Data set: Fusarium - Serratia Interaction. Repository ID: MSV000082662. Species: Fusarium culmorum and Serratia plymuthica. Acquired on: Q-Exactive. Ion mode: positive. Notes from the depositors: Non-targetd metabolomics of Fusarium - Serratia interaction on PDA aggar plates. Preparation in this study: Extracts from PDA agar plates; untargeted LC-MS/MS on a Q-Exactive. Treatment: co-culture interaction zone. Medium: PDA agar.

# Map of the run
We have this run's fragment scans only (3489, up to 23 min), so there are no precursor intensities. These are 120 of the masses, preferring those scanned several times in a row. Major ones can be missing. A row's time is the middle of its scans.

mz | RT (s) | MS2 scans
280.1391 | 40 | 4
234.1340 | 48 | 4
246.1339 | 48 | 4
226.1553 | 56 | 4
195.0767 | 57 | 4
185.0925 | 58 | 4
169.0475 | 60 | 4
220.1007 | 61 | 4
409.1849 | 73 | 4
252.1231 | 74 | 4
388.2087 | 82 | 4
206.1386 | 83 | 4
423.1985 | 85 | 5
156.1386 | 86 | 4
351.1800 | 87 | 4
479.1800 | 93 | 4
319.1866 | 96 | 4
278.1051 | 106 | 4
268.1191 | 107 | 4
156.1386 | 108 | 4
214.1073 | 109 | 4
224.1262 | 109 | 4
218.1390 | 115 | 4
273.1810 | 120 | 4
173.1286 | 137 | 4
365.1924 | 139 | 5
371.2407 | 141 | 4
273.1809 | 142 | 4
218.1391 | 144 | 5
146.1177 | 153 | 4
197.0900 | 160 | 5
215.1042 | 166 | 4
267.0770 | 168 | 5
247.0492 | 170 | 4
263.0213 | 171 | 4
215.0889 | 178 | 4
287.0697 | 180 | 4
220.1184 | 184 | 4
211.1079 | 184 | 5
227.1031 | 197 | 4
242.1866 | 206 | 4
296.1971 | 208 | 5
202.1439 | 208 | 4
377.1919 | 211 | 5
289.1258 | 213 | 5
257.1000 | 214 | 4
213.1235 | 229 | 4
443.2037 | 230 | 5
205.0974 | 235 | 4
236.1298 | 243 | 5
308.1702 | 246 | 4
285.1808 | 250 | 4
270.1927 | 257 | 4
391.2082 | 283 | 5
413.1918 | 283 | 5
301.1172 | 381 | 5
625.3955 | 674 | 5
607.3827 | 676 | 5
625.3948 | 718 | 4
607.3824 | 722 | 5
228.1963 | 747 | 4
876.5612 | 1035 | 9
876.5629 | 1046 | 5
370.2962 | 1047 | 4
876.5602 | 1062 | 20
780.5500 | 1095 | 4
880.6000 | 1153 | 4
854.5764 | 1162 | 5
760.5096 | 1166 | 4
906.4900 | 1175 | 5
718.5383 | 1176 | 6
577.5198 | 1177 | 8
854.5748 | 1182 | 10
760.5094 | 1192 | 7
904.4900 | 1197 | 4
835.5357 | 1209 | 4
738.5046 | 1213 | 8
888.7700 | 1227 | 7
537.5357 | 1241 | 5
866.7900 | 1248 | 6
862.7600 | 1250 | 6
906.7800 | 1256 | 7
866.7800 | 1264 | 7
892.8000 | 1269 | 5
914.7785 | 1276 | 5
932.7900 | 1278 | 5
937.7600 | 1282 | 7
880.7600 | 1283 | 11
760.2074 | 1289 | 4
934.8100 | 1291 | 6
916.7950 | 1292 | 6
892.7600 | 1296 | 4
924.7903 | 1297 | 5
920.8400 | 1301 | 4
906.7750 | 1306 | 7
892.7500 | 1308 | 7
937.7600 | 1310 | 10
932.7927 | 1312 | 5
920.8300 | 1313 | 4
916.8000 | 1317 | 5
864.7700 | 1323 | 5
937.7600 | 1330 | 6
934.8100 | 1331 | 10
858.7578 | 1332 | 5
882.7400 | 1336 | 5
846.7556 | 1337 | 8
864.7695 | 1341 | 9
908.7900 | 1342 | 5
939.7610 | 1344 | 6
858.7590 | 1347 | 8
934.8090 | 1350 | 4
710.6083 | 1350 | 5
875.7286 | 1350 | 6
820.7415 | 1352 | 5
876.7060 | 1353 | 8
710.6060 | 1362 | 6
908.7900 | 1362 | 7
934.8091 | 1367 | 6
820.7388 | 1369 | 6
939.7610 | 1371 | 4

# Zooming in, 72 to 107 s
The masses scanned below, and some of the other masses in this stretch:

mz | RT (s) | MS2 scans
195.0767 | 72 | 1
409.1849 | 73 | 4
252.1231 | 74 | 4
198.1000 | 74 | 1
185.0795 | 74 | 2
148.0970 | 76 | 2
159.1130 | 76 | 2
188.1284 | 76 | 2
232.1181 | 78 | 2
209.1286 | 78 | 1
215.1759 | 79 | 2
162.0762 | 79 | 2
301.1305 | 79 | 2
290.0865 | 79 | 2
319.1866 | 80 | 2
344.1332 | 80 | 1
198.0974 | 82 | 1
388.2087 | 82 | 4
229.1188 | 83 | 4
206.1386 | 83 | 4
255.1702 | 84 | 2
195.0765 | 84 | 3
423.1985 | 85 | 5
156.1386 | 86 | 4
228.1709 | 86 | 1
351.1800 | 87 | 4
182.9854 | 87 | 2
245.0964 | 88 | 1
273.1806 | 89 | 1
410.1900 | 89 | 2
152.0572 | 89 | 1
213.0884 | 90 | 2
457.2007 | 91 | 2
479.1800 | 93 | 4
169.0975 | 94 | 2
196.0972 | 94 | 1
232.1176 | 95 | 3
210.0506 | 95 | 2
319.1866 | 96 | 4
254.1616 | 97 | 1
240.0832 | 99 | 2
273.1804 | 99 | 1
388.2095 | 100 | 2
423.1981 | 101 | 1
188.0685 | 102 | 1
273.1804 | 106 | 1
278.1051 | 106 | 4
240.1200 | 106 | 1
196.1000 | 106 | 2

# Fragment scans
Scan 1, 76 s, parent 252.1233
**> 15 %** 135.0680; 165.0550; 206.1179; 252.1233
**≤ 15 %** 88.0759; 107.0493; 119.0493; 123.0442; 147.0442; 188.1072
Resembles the [M+H]+ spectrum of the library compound (CC(CO)NC(Cc1ccc(O)cc1)C(=O)O, m/z 240.1230); the precursor differs by +C. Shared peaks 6, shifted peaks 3. Formula C13H17NO4, [M+H]+. Treat the relationship as a lead only.
Fragment ions:
- 252.1233 = C13H18NO4+ (precursor)
- 206.1179 = C12H16NO2+ (loss of CH2O2)
- 188.1072 = C12H14NO+ (loss of CH2O2 + H2O)
- 165.0550 = C9H9O3+ (loss of C4H9NO)
- 147.0442 = C9H7O2+
- 135.0680 = C8H9NO+•
- 123.0442 = C7H7O2+
- 119.0493 = C8H7O+
- 88.0759 = C4H10NO+

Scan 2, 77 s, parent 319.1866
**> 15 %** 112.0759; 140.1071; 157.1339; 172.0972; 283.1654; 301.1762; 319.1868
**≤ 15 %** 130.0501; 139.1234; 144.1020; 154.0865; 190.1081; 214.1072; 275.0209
C14H27N2O6+; most likely C14H26N2O6 as [M+H]+. No structure assigned. (p = 0.74).
Fragment ions:
- 319.1868 = C14H27N2O6+ (precursor)
- 301.1762 = C14H25N2O5+ (loss of H2O)
- 283.1654 = C14H23N2O4+ (loss of 2 H2O)
- 214.1072 = C10H16NO4+
- 190.1081 = C8H16NO4+
- 172.0972 = C8H14NO3+
- 157.1339 = C8H17N2O+
- 154.0865 = C8H12NO2+
- 144.1020 = C7H14NO2+
- 140.1071 = C8H14NO+
- 139.1234 = C8H15N2+
- 130.0501 = C5H8NO3+
- 112.0759 = C6H10NO+

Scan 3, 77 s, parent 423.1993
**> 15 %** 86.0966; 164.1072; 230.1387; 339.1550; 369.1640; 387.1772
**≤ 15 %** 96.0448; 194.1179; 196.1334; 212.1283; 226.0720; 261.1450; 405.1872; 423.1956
C17H31N2O10+; most likely C17H30N2O10 as [M+H]+. No structure assigned. (p = 1.00). Class: Carboxylic acids and derivatives.
Fragment ions:
- 423.1956 = C17H31N2O10+ (precursor)
- 405.1872 = C17H29N2O9+ (loss of H2O)
- 387.1772 = C17H27N2O8+ (loss of 2 H2O)
- 339.1550 = C16H23N2O6+
- 261.1450 = C11H21N2O5+
- 230.1387 = C11H20NO4+
- 226.0720 = C10H12NO5+
- 212.1283 = C11H18NO3+
- 196.1334 = C11H18NO2+
- 194.1179 = C11H16NO2+
- 164.1072 = C10H14NO+
- 96.0448 = C5H6NO+
- 86.0966 = C5H12N+
Structure candidates for C17H30N2O10 [M+H]+, most likely first:
- CC(C)CC(NCC(=O)C(O)C(O)C(O)CO)C(=O)NC(CCC(=O)O)C(=O)O (in silico): 0.14
- N-Fructosyl isoleucylglutamate, CCC(C)C(NCC1(O)OCC(O)C(O)C1O)C(=O)NC(CCC(=O)O)C(=O)O: 0.05
- CCC(C)C(NCC(=O)C(O)C(O)C(O)CO)C(=O)NC(CCC(=O)O)C(=O)O (in silico): 0.03
- other: 0.78

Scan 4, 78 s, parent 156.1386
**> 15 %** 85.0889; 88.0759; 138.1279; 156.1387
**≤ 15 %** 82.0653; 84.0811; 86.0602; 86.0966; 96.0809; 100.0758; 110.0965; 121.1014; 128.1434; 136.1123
Ion formula C9H18NO+; adduct and structure open. (p = 0.99).
Fragment ions:
- 156.1387 = C9H18NO+ (precursor)
- 138.1279 = C9H16N+ (loss of H2O)
- 128.1434 = C8H18N+ (loss of CO)
- 121.1014 = C9H13+ (loss of H2O + NH3)
- 110.0965 = C7H12N+ (loss of C2H6O)
- 100.0758 = C5H10NO+ (loss of C4H8)
- 96.0809 = C6H10N+ (loss of C3H8O)
- 88.0759 = C4H10NO+ (loss of C5H8)
- 86.0966 = C5H12N+ (loss of C4H6O)
- 86.0602 = C4H8NO+ (loss of C5H10)
- 84.0811 = C5H10N+ (loss of C4H8O)
- 82.0653 = C5H8N+ (loss of C4H10O)

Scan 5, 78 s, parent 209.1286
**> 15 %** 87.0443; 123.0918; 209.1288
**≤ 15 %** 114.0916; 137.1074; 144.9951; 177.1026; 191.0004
Ion formula C11H17N2O2+; adduct and structure open. (p = 0.99).
Fragment ions:
- 209.1288 = C11H17N2O2+ (precursor)
- 177.1026 = C10H13N2O+ (loss of CH4O)
- 137.1074 = C8H13N2+ (loss of C3H4O2)
- 123.0918 = C7H11N2+ (loss of C4H6O2)
- 114.0916 = C6H12NO+ (loss of C5H5NO)
- 87.0443 = C4H7O2+
Structure candidates for C11H17N2O2 [M]+, most likely first:
- CC(=O)OCC[n+]1ccc(N(C)C)cc1 (in silico): 0.13
- CN(C)c1cc[n+](CCCC(=O)O)cc1 (in silico): 0.03
- other: 0.84

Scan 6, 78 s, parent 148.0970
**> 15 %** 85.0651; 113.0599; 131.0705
Ion formula C6H14NO3+; adduct and structure open. (p = 1.00).
Fragment ions:
- 131.0705 = C6H11O3+ (loss of NH3)
- 113.0599 = C6H9O2+ (loss of H2O + NH3)
- 85.0651 = C5H9O+ (loss of CH5NO2)

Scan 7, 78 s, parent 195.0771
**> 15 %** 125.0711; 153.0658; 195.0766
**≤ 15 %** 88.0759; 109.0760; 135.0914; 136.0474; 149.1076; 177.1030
Ion formula C9H11N2O3+; adduct and structure open. (p = 0.98).
Fragment ions:
- 195.0766 = C9H11N2O3+ (precursor)
- 153.0658 = C7H9N2O2+ (loss of C2H2O)
- 125.0711 = C6H9N2O+ (loss of C3H2O2)

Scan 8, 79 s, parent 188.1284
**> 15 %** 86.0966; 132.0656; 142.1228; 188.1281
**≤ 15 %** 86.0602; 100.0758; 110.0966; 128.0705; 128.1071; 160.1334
Ion formula C9H18NO3+; adduct and structure open. (p = 0.99). Class: Carboxylic acids and derivatives.
Fragment ions:
- 188.1281 = C9H18NO3+ (precursor)
- 160.1334 = C8H18NO2+ (loss of CO)
- 142.1228 = C8H16NO+ (loss of CH2O2)
- 132.0656 = C5H10NO3+ (loss of C4H8)
- 128.1071 = C7H14NO+ (loss of C2H4O2)
- 110.0966 = C7H12N+ (loss of C2H6O3)
- 86.0966 = C5H12N+
- 86.0602 = C4H8NO+

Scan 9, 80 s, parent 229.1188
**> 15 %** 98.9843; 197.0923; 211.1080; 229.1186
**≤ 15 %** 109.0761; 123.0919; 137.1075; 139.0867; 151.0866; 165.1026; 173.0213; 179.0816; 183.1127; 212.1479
C10H17N2O4+; most likely C10H16N2O4 as [M+H]+. No structure assigned. (p = 0.85).
Fragment ions:
- 229.1186 = C10H17N2O4+ (precursor)
- 211.1080 = C10H15N2O3+ (loss of H2O)
- 197.0923 = C9H13N2O3+ (loss of CH4O)
- 183.1127 = C9H15N2O2+ (loss of CH2O2)
- 179.0816 = C9H11N2O2+
- 165.1026 = C9H13N2O+ (loss of CH2O2 + H2O)
- 151.0866 = C8H11N2O+ (loss of C2H6O3)
- 139.0867 = C7H11N2O+ (loss of C3H6O3)
- 137.1075 = C8H13N2+ (loss of C2H4O4)
- 123.0919 = C7H11N2+
- 109.0761 = C6H9N2+

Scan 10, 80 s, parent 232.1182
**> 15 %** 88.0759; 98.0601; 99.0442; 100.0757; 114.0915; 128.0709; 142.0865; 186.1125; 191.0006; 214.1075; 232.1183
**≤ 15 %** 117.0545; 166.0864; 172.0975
Ion formula C10H18NO5+; adduct and structure open. (p = 0.98).
Fragment ions:
- 232.1183 = C10H18NO5+ (precursor)
- 214.1075 = C10H16NO4+ (loss of H2O)
- 186.1125 = C9H16NO3+ (loss of CH2O2)
- 172.0975 = C8H14NO3+ (loss of C2H4O2)
- 166.0864 = C9H12NO2+
- 142.0865 = C7H12NO2+ (loss of C3H6O3)
- 128.0709 = C6H10NO2+
- 117.0545 = C5H9O3+
- 114.0915 = C6H12NO+
- 100.0757 = C5H10NO+
- 99.0442 = C5H7O2+
- 98.0601 = C5H8NO+
- 88.0759 = C4H10NO+

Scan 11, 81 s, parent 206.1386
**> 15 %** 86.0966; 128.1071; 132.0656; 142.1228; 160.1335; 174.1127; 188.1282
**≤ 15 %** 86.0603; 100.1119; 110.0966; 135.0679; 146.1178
C9H20NO4+; most likely C9H19NO4 as [M+H]+. No structure assigned. (p = 0.99). Class: Carboxylic acids and derivatives.
Fragment ions:
- 188.1282 = C9H18NO3+ (loss of H2O)
- 174.1127 = C8H16NO3+ (loss of CH4O)
- 160.1335 = C8H18NO2+ (loss of CH2O2)
- 142.1228 = C8H16NO+ (loss of CH2O2 + H2O)
- 132.0656 = C5H10NO3+ (loss of C4H10O)
- 128.1071 = C7H14NO+ (loss of C2H6O3)
- 110.0966 = C7H12N+
- 86.0966 = C5H12N+
- 86.0603 = C4H8NO+
Structure candidates for C9H19NO4 [M+H]+, most likely first:
- CC(C)CC(NC(C)C(O)O)C(=O)O: 0.24
- other: 0.76

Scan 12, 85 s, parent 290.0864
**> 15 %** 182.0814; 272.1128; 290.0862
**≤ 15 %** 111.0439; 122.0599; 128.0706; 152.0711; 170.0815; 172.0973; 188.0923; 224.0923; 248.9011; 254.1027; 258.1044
Best ion formula, uncertain: C11H16NO8+. A better scan would help confirm this.

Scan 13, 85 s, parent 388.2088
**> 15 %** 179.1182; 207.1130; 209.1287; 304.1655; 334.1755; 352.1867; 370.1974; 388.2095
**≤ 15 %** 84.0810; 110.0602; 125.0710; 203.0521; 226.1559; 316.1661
C17H30N3O7+; most likely C17H29N3O7 as [M+H]+. No structure assigned. (p = 0.80). Class: Carboxylic acids and derivatives. A better scan would help confirm this.
Fragment ions:
- 388.2095 = C17H30N3O7+ (precursor)
- 370.1974 = C17H28N3O6+ (loss of H2O)
- 352.1867 = C17H26N3O5+ (loss of 2 H2O)
- 334.1755 = C17H24N3O4+ (loss of 3 H2O)
- 316.1661 = C17H22N3O3+
- 304.1655 = C16H22N3O3+
- 226.1559 = C11H20N3O2+
- 209.1287 = C11H17N2O2+
- 207.1130 = C11H15N2O2+
- 179.1182 = C10H15N2O+
- 125.0710 = C6H9N2O+
Structure candidates for C17H29N3O7 [M+H]+, most likely first:
- O=C(CNCCCCC1NC(=O)C2CCCN2C1=O)C(O)C(O)C(O)CO (in silico): 0.15
- other: 0.85

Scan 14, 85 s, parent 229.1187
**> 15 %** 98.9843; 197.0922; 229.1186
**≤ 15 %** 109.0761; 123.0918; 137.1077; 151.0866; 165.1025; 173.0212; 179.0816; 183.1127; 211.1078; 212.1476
C10H17N2O4+; most likely C10H16N2O4 as [M+H]+. No structure assigned. (p = 0.83).
Fragment ions:
- 229.1186 = C10H17N2O4+ (precursor)
- 211.1078 = C10H15N2O3+ (loss of H2O)
- 197.0922 = C9H13N2O3+ (loss of CH4O)
- 183.1127 = C9H15N2O2+ (loss of CH2O2)
- 179.0816 = C9H11N2O2+
- 165.1025 = C9H13N2O+ (loss of CH2O2 + H2O)
- 151.0866 = C8H11N2O+ (loss of C2H6O3)
- 137.1077 = C8H13N2+ (loss of C2H4O4)
- 123.0918 = C7H11N2+
- 109.0761 = C6H9N2+

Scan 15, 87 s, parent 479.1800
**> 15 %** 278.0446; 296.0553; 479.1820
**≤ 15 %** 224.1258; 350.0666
Formula candidates: C26H27N2O7+ 0.12.

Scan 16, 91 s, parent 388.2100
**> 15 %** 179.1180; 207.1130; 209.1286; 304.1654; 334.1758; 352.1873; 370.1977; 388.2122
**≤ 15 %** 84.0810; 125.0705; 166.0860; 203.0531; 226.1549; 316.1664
Best ion formula, uncertain: C17H30N3O7+. A better scan would help confirm this. (p = 0.64).
Fragment ions:
- 388.2122 = C17H30N3O7+ (precursor)
- 370.1977 = C17H28N3O6+ (loss of H2O)
- 352.1873 = C17H26N3O5+ (loss of 2 H2O)
- 334.1758 = C17H24N3O4+ (loss of 3 H2O)
- 316.1664 = C17H22N3O3+
- 304.1654 = C16H22N3O3+
- 226.1549 = C11H20N3O2+
- 209.1286 = C11H17N2O2+
- 207.1130 = C11H15N2O2+
- 179.1180 = C10H15N2O+
- 166.0860 = C9H12NO2+
- 125.0705 = C6H9N2O+
- 84.0810 = C5H10N+
Structure candidates for C17H29N3O7 [M+H]+, most likely first:
- O=C(CNCCCCC1NC(=O)C2CCCN2C1=O)C(O)C(O)C(O)CO (in silico): 0.11
- other: 0.89

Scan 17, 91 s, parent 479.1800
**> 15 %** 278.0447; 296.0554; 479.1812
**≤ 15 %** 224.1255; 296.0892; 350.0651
Formula candidates: C26H27N2O7+ 0.09.

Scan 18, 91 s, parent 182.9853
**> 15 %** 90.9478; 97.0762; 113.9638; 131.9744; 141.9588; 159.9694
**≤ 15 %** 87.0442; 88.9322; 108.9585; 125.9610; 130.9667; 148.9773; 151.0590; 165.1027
Reads as inorganic or metal-containing ion. (p = 0.80)

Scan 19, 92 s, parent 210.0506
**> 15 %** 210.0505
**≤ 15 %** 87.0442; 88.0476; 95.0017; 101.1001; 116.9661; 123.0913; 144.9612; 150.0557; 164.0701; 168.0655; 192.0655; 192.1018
Fragments with one fitting formula: 87.0442 C4H7O2+.

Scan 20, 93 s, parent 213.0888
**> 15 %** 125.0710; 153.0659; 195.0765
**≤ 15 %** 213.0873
Best ion formula, uncertain: C9H13N2O4+. (p = 0.82).
Fragment ions:
- 213.0873 = C9H13N2O4+ (precursor)
- 195.0765 = C9H11N2O3+ (loss of H2O)
- 153.0659 = C7H9N2O2+ (loss of C2H4O2)
- 125.0710 = C6H9N2O+ (loss of C3H4O3)

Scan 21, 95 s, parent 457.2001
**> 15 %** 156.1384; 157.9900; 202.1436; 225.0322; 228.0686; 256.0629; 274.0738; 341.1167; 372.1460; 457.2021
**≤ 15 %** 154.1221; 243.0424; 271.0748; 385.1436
Formula candidates: C21H33N2O7S+ 0.10.

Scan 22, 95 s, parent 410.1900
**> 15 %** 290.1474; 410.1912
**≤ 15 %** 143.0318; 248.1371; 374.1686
C17H29N3NaO7+; most likely C17H29N3O7 as [M+Na]+. No structure assigned. (p = 0.77). Class: Carboxylic acids and derivatives. Another ion of the same compound would help confirm this.
Fragment ions:
- 410.1912 = C17H29N3NaO7+ (precursor)
- 290.1474 = C13H21N3NaO3+
- 248.1371 = C11H19N3NaO2+
- 143.0318 = C4H8NaO4+

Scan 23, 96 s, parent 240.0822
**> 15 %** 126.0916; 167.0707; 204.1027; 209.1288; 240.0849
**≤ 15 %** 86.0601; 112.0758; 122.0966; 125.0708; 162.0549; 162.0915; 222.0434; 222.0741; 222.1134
Fragments with one fitting formula: 122.0966 C8H12N+, 86.0601 C4H8NO+.

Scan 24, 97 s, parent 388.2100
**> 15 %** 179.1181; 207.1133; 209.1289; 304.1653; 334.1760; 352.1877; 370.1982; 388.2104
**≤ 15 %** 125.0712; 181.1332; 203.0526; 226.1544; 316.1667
Best ion formula, uncertain: C17H30N3O7+. A better scan would help confirm this. (p = 0.66).
Fragment ions:
- 388.2104 = C17H30N3O7+ (precursor)
- 370.1982 = C17H28N3O6+ (loss of H2O)
- 352.1877 = C17H26N3O5+ (loss of 2 H2O)
- 334.1760 = C17H24N3O4+ (loss of 3 H2O)
- 316.1667 = C17H22N3O3+
- 304.1653 = C16H22N3O3+
- 226.1544 = C11H20N3O2+
- 209.1289 = C11H17N2O2+
- 207.1133 = C11H15N2O2+
- 203.0526 = C6H9N3O5+•
- 179.1181 = C10H15N2O+
- 125.0712 = C6H9N2O+
Structure candidates for C17H29N3O7 [M+H]+, most likely first:
- O=C(CNCCCCC1NC(=O)C2CCCN2C1=O)C(O)C(O)C(O)CO (in silico): 0.13
- other: 0.87

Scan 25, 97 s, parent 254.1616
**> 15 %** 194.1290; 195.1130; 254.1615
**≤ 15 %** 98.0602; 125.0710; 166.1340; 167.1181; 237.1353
[M+H]+ of C11H19N5O2; a weak lead is Verpacamide A, NC(N)=NCCCC1NC(=O)C2CCCN2C1=O or something close to it. (p = 0.60). Class: Carboxylic acids and derivatives.
Fragment ions:
- 254.1615 = C11H20N5O2+ (precursor)
- 237.1353 = C11H17N4O2+ (loss of NH3)
- 195.1130 = C10H15N2O2+ (loss of CH5N3)
- 194.1290 = C10H16N3O+ (loss of CH4N2O)
- 167.1181 = C9H15N2O+ (loss of C2H5N3O)

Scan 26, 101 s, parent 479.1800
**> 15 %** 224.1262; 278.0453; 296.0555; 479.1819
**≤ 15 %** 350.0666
Formula candidates: C26H27N2O7+ 0.11.

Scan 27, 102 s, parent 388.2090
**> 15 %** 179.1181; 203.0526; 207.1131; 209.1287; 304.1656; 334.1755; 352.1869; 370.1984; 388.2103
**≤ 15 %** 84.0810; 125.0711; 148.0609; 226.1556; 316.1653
C17H30N3O7+; most likely C17H29N3O7 as [M+H]+. No structure assigned. (p = 0.76). Class: Carboxylic acids and derivatives. A better scan would help confirm this.
Fragment ions:
- 388.2103 = C17H30N3O7+ (precursor)
- 370.1984 = C17H28N3O6+ (loss of H2O)
- 352.1869 = C17H26N3O5+ (loss of 2 H2O)
- 334.1755 = C17H24N3O4+ (loss of 3 H2O)
- 316.1653 = C17H22N3O3+
- 304.1656 = C16H22N3O3+
- 226.1556 = C11H20N3O2+
- 209.1287 = C11H17N2O2+
- 207.1131 = C11H15N2O2+
- 203.0526 = C6H9N3O5+•
- 179.1181 = C10H15N2O+
- 125.0711 = C6H9N2O+
- 84.0810 = C5H10N+
Structure candidates for C17H29N3O7 [M+H]+, most likely first:
- O=C(CNCCCCC1NC(=O)C2CCCN2C1=O)C(O)C(O)C(O)CO (in silico): 0.15
- other: 0.85

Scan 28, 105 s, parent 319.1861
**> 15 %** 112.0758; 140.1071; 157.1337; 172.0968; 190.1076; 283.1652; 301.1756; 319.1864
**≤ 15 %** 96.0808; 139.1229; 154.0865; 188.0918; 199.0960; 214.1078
C14H27N2O6+; most likely C14H26N2O6 as [M+H]+. No structure assigned. (p = 0.76).
Fragment ions:
- 319.1864 = C14H27N2O6+ (precursor)
- 301.1756 = C14H25N2O5+ (loss of H2O)
- 283.1652 = C14H23N2O4+ (loss of 2 H2O)
- 214.1078 = C10H16NO4+
- 199.0960 = C10H15O4+
- 190.1076 = C8H16NO4+
- 188.0918 = C8H14NO4+
- 172.0968 = C8H14NO3+
- 157.1337 = C8H17N2O+
- 154.0865 = C8H12NO2+
- 140.1071 = C8H14NO+
- 139.1229 = C8H15N2+
- 112.0758 = C6H10NO+
- 96.0808 = C6H10N+

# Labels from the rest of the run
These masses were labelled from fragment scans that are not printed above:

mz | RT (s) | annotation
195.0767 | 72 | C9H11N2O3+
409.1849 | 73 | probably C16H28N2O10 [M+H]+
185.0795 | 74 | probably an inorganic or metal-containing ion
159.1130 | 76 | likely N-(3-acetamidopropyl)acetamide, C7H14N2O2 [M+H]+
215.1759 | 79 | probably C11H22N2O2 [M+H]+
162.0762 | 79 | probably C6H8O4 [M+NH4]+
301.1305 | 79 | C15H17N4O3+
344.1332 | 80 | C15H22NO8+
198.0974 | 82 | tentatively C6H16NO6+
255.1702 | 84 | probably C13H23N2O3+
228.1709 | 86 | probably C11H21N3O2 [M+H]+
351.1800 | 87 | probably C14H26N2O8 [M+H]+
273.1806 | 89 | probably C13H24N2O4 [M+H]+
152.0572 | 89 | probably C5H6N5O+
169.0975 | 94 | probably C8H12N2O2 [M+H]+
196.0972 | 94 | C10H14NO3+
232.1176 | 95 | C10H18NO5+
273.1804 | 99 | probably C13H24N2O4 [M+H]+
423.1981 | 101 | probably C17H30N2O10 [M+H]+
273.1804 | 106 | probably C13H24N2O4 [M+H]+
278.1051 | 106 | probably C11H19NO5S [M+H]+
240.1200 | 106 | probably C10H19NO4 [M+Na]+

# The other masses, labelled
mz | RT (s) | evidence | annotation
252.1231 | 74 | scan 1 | probably C13H17NO4 [M+H]+
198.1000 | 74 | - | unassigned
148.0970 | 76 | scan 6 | C6H14NO3+
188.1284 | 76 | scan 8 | C9H18NO3+
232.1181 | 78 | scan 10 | C10H18NO5+
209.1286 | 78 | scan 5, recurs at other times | C11H17N2O2+ (perhaps background, or a peak's tail)
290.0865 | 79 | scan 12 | tentatively C11H16NO8+
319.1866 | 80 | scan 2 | probably C14H26N2O6 [M+H]+
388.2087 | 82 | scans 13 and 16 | probably C17H29N3O7 [M+H]+
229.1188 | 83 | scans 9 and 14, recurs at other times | probably C10H16N2O4 [M+H]+ (perhaps background, or a peak's tail)
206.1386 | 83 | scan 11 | probably C9H19NO4 [M+H]+
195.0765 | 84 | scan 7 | C9H11N2O3+
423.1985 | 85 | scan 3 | probably C17H30N2O10 [M+H]+
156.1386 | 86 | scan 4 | C9H18NO+
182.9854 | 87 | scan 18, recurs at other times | probably an inorganic or metal-containing ion (perhaps background, or a peak's tail)
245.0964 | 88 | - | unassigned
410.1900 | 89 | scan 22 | probably C17H29N3O7 [M+Na]+
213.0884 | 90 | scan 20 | tentatively C9H13N2O4+
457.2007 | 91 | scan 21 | unassigned
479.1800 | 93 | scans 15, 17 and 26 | unassigned
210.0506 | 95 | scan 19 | unassigned
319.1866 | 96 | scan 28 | probably C14H26N2O6 [M+H]+
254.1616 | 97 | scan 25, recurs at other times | tentatively Verpacamide A or an isomer, C11H19N5O2 [M+H]+ (perhaps background, or a peak's tail)
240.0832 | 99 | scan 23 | unassigned
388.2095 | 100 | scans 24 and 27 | probably C17H29N3O7 [M+H]+
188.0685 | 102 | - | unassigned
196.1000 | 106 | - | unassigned